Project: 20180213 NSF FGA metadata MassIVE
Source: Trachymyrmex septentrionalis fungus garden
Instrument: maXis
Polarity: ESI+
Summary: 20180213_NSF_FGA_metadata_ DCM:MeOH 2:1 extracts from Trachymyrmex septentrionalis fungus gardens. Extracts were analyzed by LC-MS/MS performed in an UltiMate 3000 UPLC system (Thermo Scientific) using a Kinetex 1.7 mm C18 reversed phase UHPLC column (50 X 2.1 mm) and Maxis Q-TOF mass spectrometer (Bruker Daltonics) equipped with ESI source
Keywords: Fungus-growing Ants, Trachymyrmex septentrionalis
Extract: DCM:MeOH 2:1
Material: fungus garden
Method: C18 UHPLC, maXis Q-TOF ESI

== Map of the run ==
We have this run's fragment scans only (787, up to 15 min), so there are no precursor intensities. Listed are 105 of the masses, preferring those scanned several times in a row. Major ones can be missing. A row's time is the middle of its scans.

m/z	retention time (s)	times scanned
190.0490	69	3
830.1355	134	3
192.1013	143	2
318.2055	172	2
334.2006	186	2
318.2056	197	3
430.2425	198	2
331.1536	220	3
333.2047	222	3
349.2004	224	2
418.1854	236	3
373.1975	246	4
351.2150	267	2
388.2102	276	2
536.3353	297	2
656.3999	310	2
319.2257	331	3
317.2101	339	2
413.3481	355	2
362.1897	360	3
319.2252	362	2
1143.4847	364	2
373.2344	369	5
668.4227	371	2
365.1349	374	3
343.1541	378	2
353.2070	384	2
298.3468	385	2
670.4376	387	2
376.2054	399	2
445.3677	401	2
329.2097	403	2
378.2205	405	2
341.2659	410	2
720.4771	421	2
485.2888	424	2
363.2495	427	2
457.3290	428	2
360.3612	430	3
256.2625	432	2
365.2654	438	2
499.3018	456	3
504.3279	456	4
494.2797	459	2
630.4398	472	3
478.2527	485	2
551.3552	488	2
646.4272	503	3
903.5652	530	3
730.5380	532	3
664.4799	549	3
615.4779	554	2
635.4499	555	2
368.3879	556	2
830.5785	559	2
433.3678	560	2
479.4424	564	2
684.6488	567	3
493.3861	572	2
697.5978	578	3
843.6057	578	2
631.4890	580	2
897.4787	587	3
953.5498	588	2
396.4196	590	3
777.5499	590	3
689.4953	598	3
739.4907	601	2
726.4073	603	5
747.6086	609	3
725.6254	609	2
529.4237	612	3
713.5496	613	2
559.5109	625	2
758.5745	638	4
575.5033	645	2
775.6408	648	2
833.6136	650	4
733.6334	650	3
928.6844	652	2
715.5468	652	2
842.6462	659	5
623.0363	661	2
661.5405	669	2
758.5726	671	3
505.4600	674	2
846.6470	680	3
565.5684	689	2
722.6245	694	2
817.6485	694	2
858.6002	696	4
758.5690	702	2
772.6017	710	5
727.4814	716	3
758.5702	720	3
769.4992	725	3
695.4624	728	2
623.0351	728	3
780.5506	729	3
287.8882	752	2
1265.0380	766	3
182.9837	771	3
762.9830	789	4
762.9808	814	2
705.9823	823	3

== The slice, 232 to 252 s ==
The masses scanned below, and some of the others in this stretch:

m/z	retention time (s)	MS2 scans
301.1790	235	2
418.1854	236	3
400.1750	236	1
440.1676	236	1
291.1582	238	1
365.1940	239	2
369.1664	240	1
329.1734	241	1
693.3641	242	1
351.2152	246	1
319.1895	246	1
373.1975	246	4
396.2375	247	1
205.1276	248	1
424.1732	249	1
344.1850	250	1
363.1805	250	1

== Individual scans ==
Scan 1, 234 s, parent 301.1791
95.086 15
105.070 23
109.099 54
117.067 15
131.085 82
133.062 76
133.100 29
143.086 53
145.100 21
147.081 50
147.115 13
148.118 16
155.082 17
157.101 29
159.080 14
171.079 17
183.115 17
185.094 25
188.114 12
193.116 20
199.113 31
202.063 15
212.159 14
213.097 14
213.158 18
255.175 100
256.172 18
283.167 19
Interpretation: Ion C19H25O3+, likely [M+H]+ of C19H24O3; structure open. Confidence 0.90.
Peak assignments:
m/z 95.086 C7H11+
m/z 105.070 C8H9+
m/z 131.085 C10H11+
m/z 133.100 C10H13+
m/z 143.086 C11H11+
m/z 145.100 C11H13+
m/z 147.081 C10H11O+
m/z 157.101 C12H13+
m/z 159.080 C11H11O+
m/z 171.079 C12H11O+
m/z 255.175 C18H23O+
m/z 283.167 C19H23O2+
Chance of each structure for C19H24O3 [M+H]+:
Angustanoic acid G, CC(=O)c1ccc2c(c1)CCC1C(C)(C(=O)O)CCCC21C 0.49
something else 0.51

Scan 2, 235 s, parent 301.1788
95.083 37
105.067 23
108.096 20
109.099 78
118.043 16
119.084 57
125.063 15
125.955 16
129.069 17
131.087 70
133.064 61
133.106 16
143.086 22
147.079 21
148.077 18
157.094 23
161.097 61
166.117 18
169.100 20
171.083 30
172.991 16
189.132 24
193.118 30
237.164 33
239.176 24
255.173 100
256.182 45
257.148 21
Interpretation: Ion formula C19H25O3+; adduct and structure open. Much of the strong signal is not assigned to this ion.

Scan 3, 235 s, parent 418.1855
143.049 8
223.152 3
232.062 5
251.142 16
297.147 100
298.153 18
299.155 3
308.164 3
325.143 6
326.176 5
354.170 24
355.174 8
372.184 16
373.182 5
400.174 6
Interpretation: Ion C22H28NO7+, likely [M+H]+ of C22H27NO7; structure open. Confidence 0.93.
Peak assignments:
m/z 143.049 C10H7O+
m/z 232.062 C12H10NO4+
m/z 251.142 C18H19O+
m/z 297.147 C19H21O3+
m/z 325.143 C20H21O4+
m/z 326.176 C20H24NO3+
m/z 354.170 C21H24NO4+
m/z 400.174 C22H26NO6+

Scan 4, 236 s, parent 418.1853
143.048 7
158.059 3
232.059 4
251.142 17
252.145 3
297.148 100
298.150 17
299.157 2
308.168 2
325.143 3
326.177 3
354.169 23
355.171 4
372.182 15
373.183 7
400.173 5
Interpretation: Ion C22H28NO7+, likely [M+H]+ of C22H27NO7; structure open. Confidence 0.93.
Peak assignments:
m/z 143.048 C10H7O+
m/z 232.059 C12H10NO4+
m/z 251.142 C18H19O+
m/z 297.148 C19H21O3+
m/z 354.169 C21H24NO4+
m/z 372.182 C21H26NO5+
m/z 400.173 C22H26NO6+

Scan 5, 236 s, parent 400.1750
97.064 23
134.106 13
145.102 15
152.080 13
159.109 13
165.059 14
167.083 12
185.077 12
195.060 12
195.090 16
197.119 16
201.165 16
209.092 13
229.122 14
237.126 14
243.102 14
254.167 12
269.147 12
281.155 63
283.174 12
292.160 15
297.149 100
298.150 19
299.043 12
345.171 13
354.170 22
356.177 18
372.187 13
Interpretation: Ion C22H26NO6+, likely [M+H]+ of C22H25NO6; structure open. Confidence 0.71.
Peak assignments:
m/z 97.064 C6H9O+
m/z 145.102 C11H13+
m/z 201.165 C15H21+
m/z 229.122 C15H17O2+
m/z 237.126 C17H17O+
m/z 243.102 C15H15O3+
m/z 281.155 C19H21O2+
m/z 297.149 C19H21O3+
m/z 345.171 C20H25O5+
m/z 354.170 C21H24NO4+

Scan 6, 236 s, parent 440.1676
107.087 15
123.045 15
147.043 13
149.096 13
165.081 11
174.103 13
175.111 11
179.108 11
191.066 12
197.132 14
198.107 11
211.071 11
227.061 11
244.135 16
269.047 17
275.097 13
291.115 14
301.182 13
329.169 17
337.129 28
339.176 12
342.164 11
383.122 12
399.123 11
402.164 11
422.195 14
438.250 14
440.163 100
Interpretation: Elutes with scan 3, and together they fit one molecule, C22H27NO7, as [M+H]+ there and [M+Na]+ here. So this ion is probably C22H27NNaO7+.
Peak assignments:
m/z 107.087 C8H11+
m/z 123.045 C7H7O2+
m/z 147.043 C9H7O2+
m/z 149.096 C10H13O+
m/z 175.111 C12H15O+
m/z 197.132 C15H17+
m/z 211.071 C12H12NaO2+
m/z 337.129 C17H21O7+
m/z 440.163 precursor

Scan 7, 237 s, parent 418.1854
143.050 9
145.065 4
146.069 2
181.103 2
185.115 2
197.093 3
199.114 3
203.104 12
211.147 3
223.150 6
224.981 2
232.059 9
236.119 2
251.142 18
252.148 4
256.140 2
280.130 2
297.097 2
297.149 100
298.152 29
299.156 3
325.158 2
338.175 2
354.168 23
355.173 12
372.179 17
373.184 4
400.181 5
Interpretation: Ion C22H28NO7+, likely [M+H]+ of C22H27NO7; structure open. Confidence 0.90.
Peak assignments:
m/z 143.050 C10H7O+
m/z 232.059 C12H10NO4+
m/z 251.142 C18H19O+
m/z 297.149 C19H21O3+
m/z 354.168 C21H24NO4+
m/z 372.179 C21H26NO5+

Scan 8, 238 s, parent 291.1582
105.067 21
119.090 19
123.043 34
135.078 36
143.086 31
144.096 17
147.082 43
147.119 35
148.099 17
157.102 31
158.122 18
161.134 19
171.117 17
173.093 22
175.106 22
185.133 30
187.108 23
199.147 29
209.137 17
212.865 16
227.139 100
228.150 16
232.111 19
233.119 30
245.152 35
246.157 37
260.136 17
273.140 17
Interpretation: Ion C17H23O4+, likely [M+H]+ of C17H22O4; structure open. Much of the strong signal is not assigned to this ion.

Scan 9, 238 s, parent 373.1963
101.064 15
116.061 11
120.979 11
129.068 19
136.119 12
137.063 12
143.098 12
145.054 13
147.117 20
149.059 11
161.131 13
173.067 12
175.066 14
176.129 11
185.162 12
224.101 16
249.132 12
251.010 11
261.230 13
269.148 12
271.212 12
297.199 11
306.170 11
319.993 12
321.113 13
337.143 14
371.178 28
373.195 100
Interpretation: Best ion formula, uncertain: C20H30NaO5+. A better scan would help confirm this. Much of the strong signal is not assigned to this ion.

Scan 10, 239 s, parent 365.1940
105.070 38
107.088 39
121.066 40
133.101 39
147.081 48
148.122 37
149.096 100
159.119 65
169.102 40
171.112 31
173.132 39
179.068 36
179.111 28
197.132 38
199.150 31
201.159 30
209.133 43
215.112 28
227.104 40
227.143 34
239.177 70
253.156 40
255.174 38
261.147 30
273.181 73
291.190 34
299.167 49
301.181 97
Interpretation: Ion C20H29O6+, likely [M+H]+ of C20H28O6; structure open. Much of the strong signal is not assigned to this ion.

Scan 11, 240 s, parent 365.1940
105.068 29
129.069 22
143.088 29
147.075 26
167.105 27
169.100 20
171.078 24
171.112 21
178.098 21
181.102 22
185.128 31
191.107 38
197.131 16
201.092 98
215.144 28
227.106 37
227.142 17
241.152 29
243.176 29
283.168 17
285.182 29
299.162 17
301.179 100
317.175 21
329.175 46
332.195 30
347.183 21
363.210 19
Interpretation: Ion C20H29O6+, likely [M+H]+ of C20H28O6; structure open. Confidence 0.76.
Peak assignments:
m/z 129.069 C10H9+
m/z 167.105 C10H15O2+
m/z 169.100 C13H13+
m/z 181.102 C14H13+
m/z 191.107 C12H15O2+
m/z 197.131 C15H17+
m/z 201.092 C13H13O2+
m/z 215.144 C15H19O+
m/z 227.142 C16H19O+
m/z 283.168 C19H23O2+
m/z 285.182 C19H25O2+
m/z 299.162 C19H23O3+
m/z 301.179 C19H25O3+
m/z 317.175 C19H25O4+
m/z 329.175 C20H25O4+
m/z 347.183 C20H27O5+

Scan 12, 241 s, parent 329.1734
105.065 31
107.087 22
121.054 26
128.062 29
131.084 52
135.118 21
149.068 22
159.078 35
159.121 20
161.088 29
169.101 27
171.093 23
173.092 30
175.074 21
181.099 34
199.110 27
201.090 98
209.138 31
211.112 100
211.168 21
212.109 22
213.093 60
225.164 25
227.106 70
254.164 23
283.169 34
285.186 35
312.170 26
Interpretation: Ion C20H25O4+, likely [M+H]+ of C20H24O4; structure open. Confidence 0.75.
Peak assignments:
m/z 131.084 C10H11+
m/z 135.118 C10H15+
m/z 169.101 C13H13+
m/z 175.074 C11H11O2+
m/z 181.099 C14H13+
m/z 199.110 C14H15O+
m/z 201.090 C13H13O2+
m/z 211.112 C15H15O+
m/z 225.164 C17H21+
m/z 227.106 C15H15O2+
m/z 283.169 C19H23O2+
m/z 285.186 C19H25O2+

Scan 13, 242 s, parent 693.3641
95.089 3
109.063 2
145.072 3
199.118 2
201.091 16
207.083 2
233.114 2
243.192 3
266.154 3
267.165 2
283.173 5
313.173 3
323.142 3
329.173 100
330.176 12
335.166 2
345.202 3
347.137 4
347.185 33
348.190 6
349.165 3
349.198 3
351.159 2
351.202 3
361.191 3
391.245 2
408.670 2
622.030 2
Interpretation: Best ion formula, uncertain: C40H53O10+. Confidence 0.55.
Peak assignments:
m/z 201.091 C13H13O2+
m/z 283.173 C12H27O7+
m/z 329.173 C20H25O4+
m/z 347.185 C20H27O5+

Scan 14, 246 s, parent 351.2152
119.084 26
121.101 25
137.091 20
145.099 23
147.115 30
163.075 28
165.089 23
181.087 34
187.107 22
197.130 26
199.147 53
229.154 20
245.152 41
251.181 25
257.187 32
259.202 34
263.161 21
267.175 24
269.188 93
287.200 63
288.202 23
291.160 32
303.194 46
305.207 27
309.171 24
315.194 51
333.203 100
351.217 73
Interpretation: Ion formula C20H31O5+; adduct and structure open. Confidence 0.99.
Peak assignments:
m/z 119.084 C9H11+
m/z 121.101 C9H13+
m/z 163.075 C10H11O2+
m/z 199.147 C15H19+
m/z 245.152 C16H21O2+
m/z 251.181 C19H23+
m/z 257.187 C18H25O+
m/z 267.175 C19H23O+
m/z 269.188 C19H25O+
m/z 287.200 C19H27O2+
m/z 291.160 C17H23O4+
m/z 303.194 C19H27O3+
m/z 309.171 C17H25O5+
m/z 315.194 C20H27O3+
m/z 333.203 C20H29O4+
m/z 351.217 precursor

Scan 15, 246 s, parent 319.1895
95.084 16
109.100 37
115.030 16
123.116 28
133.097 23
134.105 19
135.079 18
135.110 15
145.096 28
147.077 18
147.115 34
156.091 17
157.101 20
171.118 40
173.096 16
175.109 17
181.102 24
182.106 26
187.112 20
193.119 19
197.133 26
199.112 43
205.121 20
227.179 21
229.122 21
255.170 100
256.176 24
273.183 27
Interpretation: Best ion formula, uncertain: C19H27O4+. Much of the strong signal is not assigned to this ion.

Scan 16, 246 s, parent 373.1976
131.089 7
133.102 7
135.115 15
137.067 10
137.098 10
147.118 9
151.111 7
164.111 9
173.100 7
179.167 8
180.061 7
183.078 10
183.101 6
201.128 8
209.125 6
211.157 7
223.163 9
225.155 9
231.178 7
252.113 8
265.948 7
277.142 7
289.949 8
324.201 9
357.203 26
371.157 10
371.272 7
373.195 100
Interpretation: Ion formula C20H30NaO5+; adduct and structure open.

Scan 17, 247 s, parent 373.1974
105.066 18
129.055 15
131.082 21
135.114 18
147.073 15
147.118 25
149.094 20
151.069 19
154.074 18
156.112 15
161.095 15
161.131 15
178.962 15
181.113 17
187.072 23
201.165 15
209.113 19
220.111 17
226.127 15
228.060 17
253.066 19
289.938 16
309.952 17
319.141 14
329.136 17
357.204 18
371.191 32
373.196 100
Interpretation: Best ion formula, uncertain: C20H30NaO5+.

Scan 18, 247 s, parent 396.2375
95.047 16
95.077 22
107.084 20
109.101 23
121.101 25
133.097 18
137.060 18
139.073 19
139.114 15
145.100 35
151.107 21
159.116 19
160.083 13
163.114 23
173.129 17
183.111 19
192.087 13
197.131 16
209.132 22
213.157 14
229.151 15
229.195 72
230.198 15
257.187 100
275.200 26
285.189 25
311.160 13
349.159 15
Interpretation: Best ion formula, uncertain: C21H34NO6+.

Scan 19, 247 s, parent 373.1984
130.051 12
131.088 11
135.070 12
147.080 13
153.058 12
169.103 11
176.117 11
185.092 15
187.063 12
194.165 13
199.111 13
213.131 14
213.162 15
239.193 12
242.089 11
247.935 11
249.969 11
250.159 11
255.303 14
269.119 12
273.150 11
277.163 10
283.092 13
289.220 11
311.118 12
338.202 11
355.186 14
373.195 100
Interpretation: Ion formula C20H30NaO5+; adduct and structure open. A better scan would help confirm this.

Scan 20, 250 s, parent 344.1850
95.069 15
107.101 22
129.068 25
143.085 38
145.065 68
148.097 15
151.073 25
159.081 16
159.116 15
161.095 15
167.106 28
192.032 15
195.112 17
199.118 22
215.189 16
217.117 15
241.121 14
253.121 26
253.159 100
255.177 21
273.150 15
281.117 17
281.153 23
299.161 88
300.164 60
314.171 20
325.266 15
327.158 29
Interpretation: Best ion formula, uncertain: C20H26NO4+. Confidence 0.86.
Peak assignments:
m/z 129.068 C10H9+
m/z 143.085 C11H11+
m/z 145.065 C10H9O+
m/z 148.097 C6H14NO3+
m/z 159.081 C11H11O+
m/z 159.116 C12H15+
m/z 161.095 C11H13O+
m/z 167.106 C10H15O2+
m/z 241.121 C16H17O2+
m/z 253.121 C17H17O2+
m/z 253.159 C18H21O+
m/z 273.150 C17H21O3+
m/z 281.117 C18H17O3+
m/z 281.153 C19H21O2+
m/z 327.158 C20H23O4+

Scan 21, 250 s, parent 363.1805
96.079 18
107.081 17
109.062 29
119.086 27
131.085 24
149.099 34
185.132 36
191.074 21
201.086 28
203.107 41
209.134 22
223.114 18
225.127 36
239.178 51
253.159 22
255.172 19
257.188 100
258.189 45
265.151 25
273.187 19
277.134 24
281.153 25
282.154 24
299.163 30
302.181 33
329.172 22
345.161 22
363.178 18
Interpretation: Ion C20H27O6+, likely [M+H]+ of C20H26O6; structure open.

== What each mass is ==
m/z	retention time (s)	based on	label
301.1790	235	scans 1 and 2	probably C19H24O3 [M+H]+
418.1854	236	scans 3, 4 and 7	probably C22H27NO7 [M+H]+
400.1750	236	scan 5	probably C22H25NO6 [M+H]+
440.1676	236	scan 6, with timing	probably [M+Na]+ of the molecule that gives 418.1854 (C22H27NO7)
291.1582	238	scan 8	probably C17H22O4 [M+H]+ (the spectrum may be mixed)
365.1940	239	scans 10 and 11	probably C20H28O6 [M+H]+ (the spectrum may be mixed)
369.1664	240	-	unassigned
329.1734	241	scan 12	probably C20H24O4 [M+H]+
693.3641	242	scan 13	tentatively C40H53O10+
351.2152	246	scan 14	C20H31O5+
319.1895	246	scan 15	tentatively C19H27O4+ (the spectrum may be mixed)
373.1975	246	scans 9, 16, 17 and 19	tentatively C20H30NaO5+ (the spectrum may be mixed)
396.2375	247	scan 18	tentatively C21H34NO6+
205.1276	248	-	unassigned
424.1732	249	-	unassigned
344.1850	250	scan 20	tentatively C20H26NO4+
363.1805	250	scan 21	probably C20H26O6 [M+H]+

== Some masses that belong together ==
- At 236 s, 2 masses probably come from one molecule, C22H27NO7: 418.1854 [M+H]+ and 440.1676 [M+Na]+.